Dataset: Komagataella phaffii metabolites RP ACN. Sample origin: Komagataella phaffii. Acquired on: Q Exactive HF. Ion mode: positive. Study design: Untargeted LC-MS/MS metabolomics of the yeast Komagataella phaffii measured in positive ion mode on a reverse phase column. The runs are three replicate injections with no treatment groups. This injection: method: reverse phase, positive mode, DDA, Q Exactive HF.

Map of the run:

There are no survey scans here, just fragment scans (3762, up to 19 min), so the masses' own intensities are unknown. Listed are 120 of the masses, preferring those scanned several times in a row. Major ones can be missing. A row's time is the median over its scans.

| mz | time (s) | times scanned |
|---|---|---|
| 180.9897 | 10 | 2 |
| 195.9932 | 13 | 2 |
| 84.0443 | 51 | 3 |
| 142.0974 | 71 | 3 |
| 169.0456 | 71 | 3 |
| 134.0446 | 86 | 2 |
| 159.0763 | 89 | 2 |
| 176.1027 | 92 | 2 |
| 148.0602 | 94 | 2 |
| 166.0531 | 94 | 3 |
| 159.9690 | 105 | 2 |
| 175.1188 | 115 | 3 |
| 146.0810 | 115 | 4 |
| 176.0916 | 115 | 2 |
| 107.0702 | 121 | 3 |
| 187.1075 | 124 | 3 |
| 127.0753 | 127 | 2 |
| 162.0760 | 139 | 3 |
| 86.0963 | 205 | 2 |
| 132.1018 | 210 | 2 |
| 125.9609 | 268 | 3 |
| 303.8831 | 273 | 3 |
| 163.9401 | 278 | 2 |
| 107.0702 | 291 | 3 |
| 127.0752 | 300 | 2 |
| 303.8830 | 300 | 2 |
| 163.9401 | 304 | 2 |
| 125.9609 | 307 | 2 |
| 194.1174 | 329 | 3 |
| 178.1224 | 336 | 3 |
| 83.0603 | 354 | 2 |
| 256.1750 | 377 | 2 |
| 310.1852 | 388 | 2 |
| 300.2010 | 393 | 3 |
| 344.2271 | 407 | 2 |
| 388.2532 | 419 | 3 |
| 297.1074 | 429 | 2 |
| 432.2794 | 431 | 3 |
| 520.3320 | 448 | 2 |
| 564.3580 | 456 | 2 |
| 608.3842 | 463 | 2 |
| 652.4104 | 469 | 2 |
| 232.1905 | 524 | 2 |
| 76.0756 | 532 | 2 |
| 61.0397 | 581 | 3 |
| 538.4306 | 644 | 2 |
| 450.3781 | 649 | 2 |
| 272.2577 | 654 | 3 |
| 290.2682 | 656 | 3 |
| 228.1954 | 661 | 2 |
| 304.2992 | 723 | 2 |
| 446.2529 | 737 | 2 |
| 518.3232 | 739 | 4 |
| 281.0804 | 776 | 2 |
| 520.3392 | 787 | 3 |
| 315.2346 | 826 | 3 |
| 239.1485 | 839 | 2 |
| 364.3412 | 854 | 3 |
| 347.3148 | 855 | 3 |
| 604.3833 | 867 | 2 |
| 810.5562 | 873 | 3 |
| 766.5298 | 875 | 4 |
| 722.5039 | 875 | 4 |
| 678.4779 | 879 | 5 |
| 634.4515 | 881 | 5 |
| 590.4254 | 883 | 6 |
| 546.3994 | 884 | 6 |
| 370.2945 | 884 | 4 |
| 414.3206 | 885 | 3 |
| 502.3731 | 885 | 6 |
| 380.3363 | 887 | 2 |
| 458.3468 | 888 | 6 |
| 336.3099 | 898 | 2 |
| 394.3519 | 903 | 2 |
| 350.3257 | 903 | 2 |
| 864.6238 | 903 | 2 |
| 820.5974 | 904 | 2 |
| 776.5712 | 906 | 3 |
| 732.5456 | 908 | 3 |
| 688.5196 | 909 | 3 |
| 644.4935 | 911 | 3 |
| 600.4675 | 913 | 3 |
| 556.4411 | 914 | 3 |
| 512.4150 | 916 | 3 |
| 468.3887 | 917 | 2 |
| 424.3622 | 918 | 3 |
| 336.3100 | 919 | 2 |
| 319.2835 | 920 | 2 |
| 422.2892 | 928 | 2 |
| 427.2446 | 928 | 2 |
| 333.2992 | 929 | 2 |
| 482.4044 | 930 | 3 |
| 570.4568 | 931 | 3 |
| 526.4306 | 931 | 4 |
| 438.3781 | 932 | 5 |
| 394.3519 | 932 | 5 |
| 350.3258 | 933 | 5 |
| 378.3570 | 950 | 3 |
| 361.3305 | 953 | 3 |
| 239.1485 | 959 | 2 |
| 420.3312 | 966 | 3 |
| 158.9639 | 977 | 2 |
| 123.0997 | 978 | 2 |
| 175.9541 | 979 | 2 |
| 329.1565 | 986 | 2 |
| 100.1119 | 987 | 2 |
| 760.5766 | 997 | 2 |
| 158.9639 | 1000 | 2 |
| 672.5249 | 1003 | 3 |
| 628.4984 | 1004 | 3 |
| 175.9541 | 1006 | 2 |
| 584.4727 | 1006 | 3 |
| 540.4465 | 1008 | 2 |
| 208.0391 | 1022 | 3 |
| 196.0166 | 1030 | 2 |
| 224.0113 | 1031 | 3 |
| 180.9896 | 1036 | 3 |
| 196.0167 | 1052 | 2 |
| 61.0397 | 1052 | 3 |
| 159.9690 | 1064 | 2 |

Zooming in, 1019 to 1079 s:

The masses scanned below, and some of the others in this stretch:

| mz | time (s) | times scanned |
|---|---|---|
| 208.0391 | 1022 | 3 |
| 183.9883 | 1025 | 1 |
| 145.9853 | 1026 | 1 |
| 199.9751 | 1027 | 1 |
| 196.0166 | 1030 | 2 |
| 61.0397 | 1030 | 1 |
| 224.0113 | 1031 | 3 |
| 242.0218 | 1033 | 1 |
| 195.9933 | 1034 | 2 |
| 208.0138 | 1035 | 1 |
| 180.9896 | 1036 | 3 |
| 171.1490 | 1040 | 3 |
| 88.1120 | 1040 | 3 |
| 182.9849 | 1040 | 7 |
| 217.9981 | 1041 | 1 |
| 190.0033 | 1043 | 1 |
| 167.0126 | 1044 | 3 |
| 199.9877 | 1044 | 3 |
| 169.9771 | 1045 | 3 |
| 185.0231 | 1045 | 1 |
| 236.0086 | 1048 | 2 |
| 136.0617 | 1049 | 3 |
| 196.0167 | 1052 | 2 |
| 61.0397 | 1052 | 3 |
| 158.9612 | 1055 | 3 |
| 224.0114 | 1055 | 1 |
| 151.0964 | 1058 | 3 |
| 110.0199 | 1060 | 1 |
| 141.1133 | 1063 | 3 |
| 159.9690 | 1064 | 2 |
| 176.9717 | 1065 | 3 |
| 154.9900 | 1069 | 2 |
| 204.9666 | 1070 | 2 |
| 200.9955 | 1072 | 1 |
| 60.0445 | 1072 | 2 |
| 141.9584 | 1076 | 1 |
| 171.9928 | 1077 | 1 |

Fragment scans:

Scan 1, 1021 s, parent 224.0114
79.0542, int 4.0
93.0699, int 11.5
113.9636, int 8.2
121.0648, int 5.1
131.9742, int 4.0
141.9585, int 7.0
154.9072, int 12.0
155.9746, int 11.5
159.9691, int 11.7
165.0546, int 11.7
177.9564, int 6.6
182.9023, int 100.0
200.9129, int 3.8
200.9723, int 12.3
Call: Reads as inorganic or metal-containing ion. Estimated probability 0.80.

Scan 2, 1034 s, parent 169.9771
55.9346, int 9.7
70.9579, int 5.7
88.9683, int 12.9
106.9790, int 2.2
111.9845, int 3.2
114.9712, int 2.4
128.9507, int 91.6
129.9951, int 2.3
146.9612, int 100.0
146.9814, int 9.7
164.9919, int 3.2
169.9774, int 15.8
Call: Reads as inorganic or metal-containing ion. Estimated probability 0.80.

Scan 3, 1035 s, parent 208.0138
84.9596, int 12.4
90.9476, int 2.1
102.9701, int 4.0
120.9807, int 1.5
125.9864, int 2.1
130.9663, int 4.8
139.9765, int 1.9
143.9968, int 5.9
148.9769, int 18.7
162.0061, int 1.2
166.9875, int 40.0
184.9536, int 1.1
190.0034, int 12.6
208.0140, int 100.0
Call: Reads as inorganic or metal-containing ion. A better scan would help confirm this. Estimated probability 0.78.

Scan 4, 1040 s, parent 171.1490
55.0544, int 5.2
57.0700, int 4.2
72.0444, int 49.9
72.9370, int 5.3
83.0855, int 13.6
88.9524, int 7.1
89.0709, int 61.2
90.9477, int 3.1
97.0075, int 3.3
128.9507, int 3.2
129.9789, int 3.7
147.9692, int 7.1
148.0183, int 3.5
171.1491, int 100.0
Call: Fragments: 89.0709 C3H9N2O+, 72.0444 C3H6NO+. [M+H]+ of C9H18N2O; best candidate, uncertain: 3-Cyclohexyl-1,1-dimethylurea, CN(C)C(=O)NC1CCCCC1. Estimated probability 0.54.
Chance of each structure for C9H18N2O [M+H]+: 3-Cyclohexyl-1,1-dimethylurea, CN(C)C(=O)NC1CCCCC1: 0.54 | other: 0.46

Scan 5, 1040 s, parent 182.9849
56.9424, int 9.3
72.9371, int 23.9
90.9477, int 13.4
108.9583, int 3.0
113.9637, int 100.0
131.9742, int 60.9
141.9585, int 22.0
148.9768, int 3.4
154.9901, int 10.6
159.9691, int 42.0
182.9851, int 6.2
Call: Reads as inorganic or metal-containing ion. Estimated probability 0.80.

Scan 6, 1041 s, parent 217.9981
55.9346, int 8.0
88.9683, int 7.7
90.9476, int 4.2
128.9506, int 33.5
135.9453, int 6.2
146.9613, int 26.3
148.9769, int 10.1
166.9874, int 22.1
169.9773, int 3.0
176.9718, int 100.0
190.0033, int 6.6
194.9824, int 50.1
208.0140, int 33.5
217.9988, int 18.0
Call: Reads as inorganic or metal-containing ion. Estimated probability 0.80.

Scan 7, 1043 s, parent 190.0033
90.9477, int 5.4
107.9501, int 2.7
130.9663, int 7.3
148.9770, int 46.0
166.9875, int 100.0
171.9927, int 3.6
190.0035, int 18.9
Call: Reads as inorganic or metal-containing ion. Estimated probability 0.80.

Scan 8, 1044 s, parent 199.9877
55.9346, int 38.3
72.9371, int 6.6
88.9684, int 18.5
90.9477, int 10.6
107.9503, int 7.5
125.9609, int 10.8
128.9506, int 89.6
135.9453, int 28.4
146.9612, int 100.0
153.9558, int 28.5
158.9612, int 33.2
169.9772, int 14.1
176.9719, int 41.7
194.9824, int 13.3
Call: Reads as inorganic or metal-containing ion. Estimated probability 0.80.

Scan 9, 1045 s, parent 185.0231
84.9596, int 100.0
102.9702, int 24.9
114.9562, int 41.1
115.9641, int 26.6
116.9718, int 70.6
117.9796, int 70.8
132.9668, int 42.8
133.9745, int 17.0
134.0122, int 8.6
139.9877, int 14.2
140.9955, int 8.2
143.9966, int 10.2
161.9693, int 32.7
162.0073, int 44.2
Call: Reads as inorganic or metal-containing ion. Estimated probability 0.80.

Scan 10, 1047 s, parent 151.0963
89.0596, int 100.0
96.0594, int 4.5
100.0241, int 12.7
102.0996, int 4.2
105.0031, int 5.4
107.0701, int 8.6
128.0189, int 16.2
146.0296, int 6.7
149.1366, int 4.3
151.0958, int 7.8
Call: [M+H]+ of C6H14O4; a weak lead is Triethylene glycol, OCCOCCOCCO or something close to it. Estimated probability 0.52. Class: Organooxygen compounds.
Chance of each structure for C6H14O4 [M+H]+: Triethylene glycol, OCCOCCOCCO: 0.46 | other: 0.54

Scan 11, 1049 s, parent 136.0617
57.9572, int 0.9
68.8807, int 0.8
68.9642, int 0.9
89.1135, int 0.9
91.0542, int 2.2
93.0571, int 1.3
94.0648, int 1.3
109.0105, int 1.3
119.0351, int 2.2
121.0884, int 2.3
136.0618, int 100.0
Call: Losses from the precursor: NH3 to 119.0351. Best ion formula, uncertain: C5H6N5+.

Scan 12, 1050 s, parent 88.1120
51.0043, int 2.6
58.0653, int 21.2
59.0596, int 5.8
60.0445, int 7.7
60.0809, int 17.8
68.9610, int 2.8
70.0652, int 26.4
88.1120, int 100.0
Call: Losses from the precursor: C2H4 to 60.0809. Assigned product ions: 60.0809 C3H10N+, 58.0653 C3H8N+. Ion C5H14N+, likely [M+H]+ of C5H13N; structure open.

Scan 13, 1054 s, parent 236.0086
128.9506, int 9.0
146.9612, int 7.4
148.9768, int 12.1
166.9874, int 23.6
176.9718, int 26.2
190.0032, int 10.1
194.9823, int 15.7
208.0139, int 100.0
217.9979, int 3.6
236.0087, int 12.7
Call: Reads as inorganic or metal-containing ion. Estimated probability 0.80.

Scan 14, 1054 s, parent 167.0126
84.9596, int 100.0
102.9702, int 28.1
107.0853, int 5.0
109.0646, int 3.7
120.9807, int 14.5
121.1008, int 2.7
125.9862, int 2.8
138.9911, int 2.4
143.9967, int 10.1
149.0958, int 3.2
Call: Reads as inorganic or metal-containing ion. Estimated probability 0.80.

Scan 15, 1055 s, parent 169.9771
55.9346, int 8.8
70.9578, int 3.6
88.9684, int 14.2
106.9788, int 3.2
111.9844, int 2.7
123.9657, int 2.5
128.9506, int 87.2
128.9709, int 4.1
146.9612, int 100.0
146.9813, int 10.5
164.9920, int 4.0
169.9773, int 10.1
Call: Reads as inorganic or metal-containing ion. Estimated probability 0.80.

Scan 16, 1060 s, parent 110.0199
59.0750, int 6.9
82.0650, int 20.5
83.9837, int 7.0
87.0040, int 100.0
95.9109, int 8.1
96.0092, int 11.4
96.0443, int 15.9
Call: Unassigned.

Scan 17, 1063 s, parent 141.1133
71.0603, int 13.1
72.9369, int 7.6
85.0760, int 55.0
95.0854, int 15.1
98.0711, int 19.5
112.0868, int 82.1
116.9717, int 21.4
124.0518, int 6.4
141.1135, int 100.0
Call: Peaks explained: 112.0868 C5H10N3+, 85.0760 C4H9N2+. [M+H]+ of C6H12N4; probably Methenamine, C1N2CN3CN1CN(C2)C3 or a near isomer. Estimated probability 0.87. Class: Diazinanes.
Chance of each structure for C6H12N4 [M+H]+: Methenamine, C1N2CN3CN1CN(C2)C3: 0.49 | other: 0.51

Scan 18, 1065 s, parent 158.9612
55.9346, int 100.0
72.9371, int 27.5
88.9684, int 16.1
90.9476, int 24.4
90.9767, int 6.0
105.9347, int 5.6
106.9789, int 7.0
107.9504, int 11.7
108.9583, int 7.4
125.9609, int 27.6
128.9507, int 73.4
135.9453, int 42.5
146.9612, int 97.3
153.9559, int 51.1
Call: Reads as inorganic or metal-containing ion. Estimated probability 0.80.

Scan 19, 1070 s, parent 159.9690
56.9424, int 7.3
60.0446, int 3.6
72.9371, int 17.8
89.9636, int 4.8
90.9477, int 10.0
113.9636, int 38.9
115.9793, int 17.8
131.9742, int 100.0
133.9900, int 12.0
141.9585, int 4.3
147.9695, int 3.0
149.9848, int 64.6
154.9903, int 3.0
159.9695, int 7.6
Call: Reads as inorganic or metal-containing ion. Estimated probability 0.80.

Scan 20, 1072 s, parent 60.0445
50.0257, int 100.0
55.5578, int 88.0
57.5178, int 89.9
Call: The ion is C2H6NO+. May be an in-source fragment. Much of the strong signal is not assigned to this ion.

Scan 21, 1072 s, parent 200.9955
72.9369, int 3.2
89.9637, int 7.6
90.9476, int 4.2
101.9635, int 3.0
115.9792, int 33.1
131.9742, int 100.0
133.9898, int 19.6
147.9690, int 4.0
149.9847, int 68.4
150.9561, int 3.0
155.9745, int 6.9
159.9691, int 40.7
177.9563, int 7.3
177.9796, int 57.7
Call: Reads as inorganic or metal-containing ion. Estimated probability 0.80.

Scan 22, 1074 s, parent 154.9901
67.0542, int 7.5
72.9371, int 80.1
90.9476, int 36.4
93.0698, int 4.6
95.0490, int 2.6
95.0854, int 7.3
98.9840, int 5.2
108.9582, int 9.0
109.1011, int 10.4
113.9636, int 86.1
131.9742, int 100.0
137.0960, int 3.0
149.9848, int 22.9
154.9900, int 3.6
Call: Reads as inorganic or metal-containing ion. Estimated probability 0.80.

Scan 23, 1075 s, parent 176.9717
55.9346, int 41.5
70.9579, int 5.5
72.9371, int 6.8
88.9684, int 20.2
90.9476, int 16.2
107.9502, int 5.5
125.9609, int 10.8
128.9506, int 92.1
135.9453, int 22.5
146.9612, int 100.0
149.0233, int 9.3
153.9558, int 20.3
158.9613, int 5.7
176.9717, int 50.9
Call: Reads as inorganic or metal-containing ion. Estimated probability 0.80.

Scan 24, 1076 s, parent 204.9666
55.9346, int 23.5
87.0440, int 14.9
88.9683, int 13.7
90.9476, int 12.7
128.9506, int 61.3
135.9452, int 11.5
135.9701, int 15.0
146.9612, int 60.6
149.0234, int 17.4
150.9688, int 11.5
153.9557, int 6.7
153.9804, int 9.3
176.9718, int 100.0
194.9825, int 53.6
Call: Reads as inorganic or metal-containing ion. Estimated probability 0.80.

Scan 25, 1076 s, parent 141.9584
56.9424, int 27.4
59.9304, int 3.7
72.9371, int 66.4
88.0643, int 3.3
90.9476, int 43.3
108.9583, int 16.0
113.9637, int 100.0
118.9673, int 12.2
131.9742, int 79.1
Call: Reads as inorganic or metal-containing ion. Estimated probability 0.80.

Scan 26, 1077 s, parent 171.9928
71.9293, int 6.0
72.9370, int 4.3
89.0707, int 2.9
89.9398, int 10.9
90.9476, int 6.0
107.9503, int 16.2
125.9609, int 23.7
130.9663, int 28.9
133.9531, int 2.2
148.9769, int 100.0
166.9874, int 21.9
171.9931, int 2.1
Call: Reads as inorganic or metal-containing ion. Estimated probability 0.80.

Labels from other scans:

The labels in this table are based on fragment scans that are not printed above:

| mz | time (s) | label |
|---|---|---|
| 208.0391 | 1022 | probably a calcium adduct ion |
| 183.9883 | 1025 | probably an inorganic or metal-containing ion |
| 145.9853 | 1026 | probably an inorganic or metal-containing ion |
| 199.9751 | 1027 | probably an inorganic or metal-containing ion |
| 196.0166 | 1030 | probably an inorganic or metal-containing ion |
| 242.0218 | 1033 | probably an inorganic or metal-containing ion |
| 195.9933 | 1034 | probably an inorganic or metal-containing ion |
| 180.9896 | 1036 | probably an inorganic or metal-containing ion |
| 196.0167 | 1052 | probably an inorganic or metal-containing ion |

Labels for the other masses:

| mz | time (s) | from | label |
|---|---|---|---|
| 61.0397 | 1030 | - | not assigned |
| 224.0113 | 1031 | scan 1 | probably an inorganic or metal-containing ion |
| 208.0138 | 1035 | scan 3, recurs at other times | probably an inorganic or metal-containing ion (perhaps background, or a peak's tail) |
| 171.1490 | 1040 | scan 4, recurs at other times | tentatively 3-Cyclohexyl-1,1-dimethylurea, C9H18N2O [M+H]+ (perhaps background, or a peak's tail) |
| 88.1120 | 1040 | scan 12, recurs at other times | probably C5H13N [M+H]+ (perhaps background, or a peak's tail) |
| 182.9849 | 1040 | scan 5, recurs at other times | probably an inorganic or metal-containing ion (perhaps background, or a peak's tail) |
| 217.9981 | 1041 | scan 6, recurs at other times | probably an inorganic or metal-containing ion (perhaps background, or a peak's tail) |
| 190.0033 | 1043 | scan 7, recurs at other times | probably an inorganic or metal-containing ion (perhaps background, or a peak's tail) |
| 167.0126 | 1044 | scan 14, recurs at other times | probably an inorganic or metal-containing ion (perhaps background, or a peak's tail) |
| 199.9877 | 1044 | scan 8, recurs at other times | probably an inorganic or metal-containing ion (perhaps background, or a peak's tail) |
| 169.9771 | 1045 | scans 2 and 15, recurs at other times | probably an inorganic or metal-containing ion (perhaps background, or a peak's tail) |
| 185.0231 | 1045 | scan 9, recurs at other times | probably an inorganic or metal-containing ion (perhaps background, or a peak's tail) |
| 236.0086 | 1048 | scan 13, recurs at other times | probably an inorganic or metal-containing ion (perhaps background, or a peak's tail) |
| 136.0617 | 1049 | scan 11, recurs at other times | tentatively C5H6N5+ (perhaps background, or a peak's tail) |
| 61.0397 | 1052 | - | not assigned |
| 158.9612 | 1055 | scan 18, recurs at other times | probably an inorganic or metal-containing ion (perhaps background, or a peak's tail) |
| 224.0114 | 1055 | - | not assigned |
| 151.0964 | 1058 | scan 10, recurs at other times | tentatively Triethylene glycol or an isomer, C6H14O4 [M+H]+, usually a lab contaminant (perhaps background, or a peak's tail) |
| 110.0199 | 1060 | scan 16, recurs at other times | not assigned (perhaps background, or a peak's tail) |
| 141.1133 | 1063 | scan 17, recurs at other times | likely Methenamine or an isomer, C6H12N4 [M+H]+, usually a lab contaminant (perhaps background, or a peak's tail) |
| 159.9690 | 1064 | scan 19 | probably an inorganic or metal-containing ion |
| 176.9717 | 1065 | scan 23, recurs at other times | probably an inorganic or metal-containing ion (perhaps background, or a peak's tail) |
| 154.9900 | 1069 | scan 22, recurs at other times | probably an inorganic or metal-containing ion (perhaps background, or a peak's tail) |
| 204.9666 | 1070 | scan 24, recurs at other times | probably an inorganic or metal-containing ion (perhaps background, or a peak's tail) |
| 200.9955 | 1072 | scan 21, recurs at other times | probably an inorganic or metal-containing ion (perhaps background, or a peak's tail) |
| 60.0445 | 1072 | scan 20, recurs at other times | probably C2H6NO+ (the spectrum may be mixed) (perhaps background, or a peak's tail) |
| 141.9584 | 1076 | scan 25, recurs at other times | probably an inorganic or metal-containing ion (perhaps background, or a peak's tail) |
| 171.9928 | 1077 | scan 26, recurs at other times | probably an inorganic or metal-containing ion (perhaps background, or a peak's tail) |